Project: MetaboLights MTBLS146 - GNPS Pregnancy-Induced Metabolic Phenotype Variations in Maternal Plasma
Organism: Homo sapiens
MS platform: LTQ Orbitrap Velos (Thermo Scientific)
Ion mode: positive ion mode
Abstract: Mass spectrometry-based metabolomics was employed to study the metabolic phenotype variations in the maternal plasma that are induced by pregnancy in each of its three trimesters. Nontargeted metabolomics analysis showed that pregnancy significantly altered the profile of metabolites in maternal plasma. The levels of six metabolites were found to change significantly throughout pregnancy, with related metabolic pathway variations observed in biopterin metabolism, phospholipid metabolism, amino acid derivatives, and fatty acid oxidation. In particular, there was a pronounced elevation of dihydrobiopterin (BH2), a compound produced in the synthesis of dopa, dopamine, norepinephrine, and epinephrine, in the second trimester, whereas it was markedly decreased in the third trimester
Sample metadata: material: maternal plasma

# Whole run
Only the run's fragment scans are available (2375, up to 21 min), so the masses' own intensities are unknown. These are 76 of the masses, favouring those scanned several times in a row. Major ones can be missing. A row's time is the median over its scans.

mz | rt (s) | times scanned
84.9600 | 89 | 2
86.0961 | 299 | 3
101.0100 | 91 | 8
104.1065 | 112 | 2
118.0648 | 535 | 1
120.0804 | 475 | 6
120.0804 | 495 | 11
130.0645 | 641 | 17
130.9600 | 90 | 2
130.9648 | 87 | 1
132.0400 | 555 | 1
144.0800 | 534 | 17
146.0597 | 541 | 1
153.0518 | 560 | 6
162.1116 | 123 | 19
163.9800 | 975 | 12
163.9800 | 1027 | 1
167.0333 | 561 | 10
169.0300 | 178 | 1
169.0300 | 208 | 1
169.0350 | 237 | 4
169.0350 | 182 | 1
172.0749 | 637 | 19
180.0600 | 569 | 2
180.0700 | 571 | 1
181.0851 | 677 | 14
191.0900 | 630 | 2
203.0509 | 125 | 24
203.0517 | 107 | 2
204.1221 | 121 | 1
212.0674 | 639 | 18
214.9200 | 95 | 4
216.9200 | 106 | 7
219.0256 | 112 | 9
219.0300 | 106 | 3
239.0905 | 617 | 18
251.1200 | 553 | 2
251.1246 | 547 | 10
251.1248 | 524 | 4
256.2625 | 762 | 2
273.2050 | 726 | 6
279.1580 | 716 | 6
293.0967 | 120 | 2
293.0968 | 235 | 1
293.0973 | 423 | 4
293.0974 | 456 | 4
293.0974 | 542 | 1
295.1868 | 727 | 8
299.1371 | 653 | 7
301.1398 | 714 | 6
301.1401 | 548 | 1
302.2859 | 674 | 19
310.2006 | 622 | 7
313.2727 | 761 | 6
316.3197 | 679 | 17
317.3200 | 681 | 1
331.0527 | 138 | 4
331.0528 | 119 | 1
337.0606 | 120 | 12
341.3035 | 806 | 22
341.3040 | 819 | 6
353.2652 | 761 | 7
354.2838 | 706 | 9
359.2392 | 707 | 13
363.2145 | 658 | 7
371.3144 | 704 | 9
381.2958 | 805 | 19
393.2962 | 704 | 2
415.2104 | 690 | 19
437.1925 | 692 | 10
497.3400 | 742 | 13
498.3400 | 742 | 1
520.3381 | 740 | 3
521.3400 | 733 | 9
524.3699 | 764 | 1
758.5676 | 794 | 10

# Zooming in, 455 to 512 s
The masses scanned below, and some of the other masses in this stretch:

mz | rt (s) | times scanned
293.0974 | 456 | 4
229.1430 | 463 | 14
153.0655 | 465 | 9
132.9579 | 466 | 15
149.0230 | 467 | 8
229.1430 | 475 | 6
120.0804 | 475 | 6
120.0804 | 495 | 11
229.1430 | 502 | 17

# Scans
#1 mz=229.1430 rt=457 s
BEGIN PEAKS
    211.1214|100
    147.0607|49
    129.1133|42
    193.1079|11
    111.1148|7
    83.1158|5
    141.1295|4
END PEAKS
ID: Ion formula C12H21O4+; adduct and structure open. A better scan would help confirm this. Some main peaks are unassigned, so the spectrum may be mixed.

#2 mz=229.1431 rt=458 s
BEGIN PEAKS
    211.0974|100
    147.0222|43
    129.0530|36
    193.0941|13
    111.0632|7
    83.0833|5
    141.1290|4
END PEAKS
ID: Best ion formula, uncertain: C12H21O4+. A better scan would help confirm this. Some main peaks are unassigned, so the spectrum may be mixed.

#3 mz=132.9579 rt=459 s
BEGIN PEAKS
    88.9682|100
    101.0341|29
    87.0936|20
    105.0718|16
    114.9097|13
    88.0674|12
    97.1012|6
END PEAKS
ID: Reads as inorganic or metal-containing ion. A better scan would help confirm this.

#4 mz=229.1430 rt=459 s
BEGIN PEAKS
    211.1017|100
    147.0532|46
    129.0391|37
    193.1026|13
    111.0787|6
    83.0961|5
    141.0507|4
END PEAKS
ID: Ion formula C12H21O4+; adduct and structure open. A better scan would help confirm this. Some main peaks are unassigned, so the spectrum may be mixed.

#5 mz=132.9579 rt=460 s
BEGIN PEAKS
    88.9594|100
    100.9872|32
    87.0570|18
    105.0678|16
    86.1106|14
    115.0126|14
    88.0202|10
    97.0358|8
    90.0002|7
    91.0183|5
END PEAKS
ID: Reads as inorganic or metal-containing ion. A better scan would help confirm this.

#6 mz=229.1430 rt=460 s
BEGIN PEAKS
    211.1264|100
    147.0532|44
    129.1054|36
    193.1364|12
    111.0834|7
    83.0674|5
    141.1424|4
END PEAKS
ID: Best ion formula, uncertain: C12H21O4+. A better scan would help confirm this. Some main peaks are unassigned, so the spectrum may be mixed.

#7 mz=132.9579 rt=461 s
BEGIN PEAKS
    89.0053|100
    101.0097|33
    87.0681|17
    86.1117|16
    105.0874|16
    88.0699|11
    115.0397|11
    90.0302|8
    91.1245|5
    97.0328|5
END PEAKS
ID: Reads as inorganic or metal-containing ion. A better scan would help confirm this.

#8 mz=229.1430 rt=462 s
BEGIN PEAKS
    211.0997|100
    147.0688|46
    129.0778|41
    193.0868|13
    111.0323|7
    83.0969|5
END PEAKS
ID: Best ion formula, uncertain: C12H21O4+. A better scan would help confirm this. Some main peaks are unassigned, so the spectrum may be mixed.

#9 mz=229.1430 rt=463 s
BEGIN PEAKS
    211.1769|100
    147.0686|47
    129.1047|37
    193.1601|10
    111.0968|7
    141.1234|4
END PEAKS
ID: Ion formula C12H21O4+; adduct and structure open. A better scan would help confirm this. Some main peaks are unassigned, so the spectrum may be mixed.

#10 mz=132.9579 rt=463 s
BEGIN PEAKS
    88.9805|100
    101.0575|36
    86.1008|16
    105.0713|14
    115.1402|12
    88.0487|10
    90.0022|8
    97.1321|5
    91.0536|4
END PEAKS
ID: Reads as inorganic or metal-containing ion. A better scan would help confirm this.

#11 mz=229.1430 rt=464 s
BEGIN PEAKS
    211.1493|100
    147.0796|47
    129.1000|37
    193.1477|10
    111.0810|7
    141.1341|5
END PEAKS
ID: Best ion formula, uncertain: C12H21O4+. A better scan would help confirm this. Some main peaks are unassigned, so the spectrum may be mixed.

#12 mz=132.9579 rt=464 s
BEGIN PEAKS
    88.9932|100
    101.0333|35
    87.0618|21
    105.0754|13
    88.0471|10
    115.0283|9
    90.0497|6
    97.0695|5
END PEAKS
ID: Reads as inorganic or metal-containing ion. A better scan would help confirm this.

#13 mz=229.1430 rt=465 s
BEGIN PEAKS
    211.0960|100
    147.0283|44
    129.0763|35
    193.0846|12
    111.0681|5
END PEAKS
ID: Ion formula C12H21O4+; adduct and structure open. A better scan would help confirm this. Some main peaks are unassigned, so the spectrum may be mixed.

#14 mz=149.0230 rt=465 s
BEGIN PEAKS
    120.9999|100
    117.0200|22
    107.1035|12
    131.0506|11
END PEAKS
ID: Best ion formula, uncertain: C8H5O3+. A better scan would help confirm this. Some main peaks are unassigned, so the spectrum may be mixed.

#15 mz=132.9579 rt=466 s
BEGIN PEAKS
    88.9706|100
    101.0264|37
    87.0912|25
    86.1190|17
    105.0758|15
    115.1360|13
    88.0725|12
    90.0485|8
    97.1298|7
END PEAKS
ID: Reads as inorganic or metal-containing ion. A better scan would help confirm this.

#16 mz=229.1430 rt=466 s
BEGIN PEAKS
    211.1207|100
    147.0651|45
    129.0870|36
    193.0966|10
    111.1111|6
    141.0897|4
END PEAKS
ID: Ion formula C12H21O4+; adduct and structure open. A better scan would help confirm this. Some main peaks are unassigned, so the spectrum may be mixed.

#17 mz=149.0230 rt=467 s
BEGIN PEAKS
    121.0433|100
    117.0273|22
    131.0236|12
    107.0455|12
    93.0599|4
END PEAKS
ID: Best ion formula, uncertain: C8H5O3+. A better scan would help confirm this. Some main peaks are unassigned, so the spectrum may be mixed.

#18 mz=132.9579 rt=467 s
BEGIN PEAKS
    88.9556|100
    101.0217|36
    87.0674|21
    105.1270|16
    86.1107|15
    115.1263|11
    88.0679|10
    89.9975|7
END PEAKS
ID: Reads as inorganic or metal-containing ion. A better scan would help confirm this.

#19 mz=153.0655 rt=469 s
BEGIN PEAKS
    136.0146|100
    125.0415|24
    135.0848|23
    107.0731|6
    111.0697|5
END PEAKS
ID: Best ion formula, uncertain: C7H9N2O2+. A better scan would help confirm this. Some main peaks are unassigned, so the spectrum may be mixed.

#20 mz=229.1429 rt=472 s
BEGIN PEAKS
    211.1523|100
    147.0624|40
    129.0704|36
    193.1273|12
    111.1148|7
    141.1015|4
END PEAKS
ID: Ion formula C12H21O4+; adduct and structure open. A better scan would help confirm this. Some main peaks are unassigned, so the spectrum may be mixed.

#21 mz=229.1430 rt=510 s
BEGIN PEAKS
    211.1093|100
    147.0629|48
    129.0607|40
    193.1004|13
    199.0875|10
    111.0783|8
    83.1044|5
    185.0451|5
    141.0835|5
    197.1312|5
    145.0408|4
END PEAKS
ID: Ion formula C12H21O4+; adduct and structure open. A better scan would help confirm this. Some main peaks are unassigned, so the spectrum may be mixed.

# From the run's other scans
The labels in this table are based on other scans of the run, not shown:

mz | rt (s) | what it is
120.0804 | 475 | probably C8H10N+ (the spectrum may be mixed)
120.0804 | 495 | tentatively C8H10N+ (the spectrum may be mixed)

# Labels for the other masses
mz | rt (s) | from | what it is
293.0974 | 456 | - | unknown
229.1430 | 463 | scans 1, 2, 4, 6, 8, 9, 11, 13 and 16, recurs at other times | probably C12H21O4+ (the spectrum may be mixed) (perhaps background, or a peak's tail)
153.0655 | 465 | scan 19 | tentatively C7H9N2O2+ (the spectrum may be mixed)
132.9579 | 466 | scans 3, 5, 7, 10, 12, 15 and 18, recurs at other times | probably an inorganic or metal-containing ion (perhaps background, or a peak's tail)
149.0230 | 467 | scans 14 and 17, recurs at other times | tentatively C8H5O3+ (the spectrum may be mixed) (perhaps background, or a peak's tail)
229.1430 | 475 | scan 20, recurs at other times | probably C12H21O4+ (the spectrum may be mixed) (perhaps background, or a peak's tail)
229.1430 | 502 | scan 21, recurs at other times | probably C12H21O4+ (the spectrum may be mixed) (perhaps background, or a peak's tail)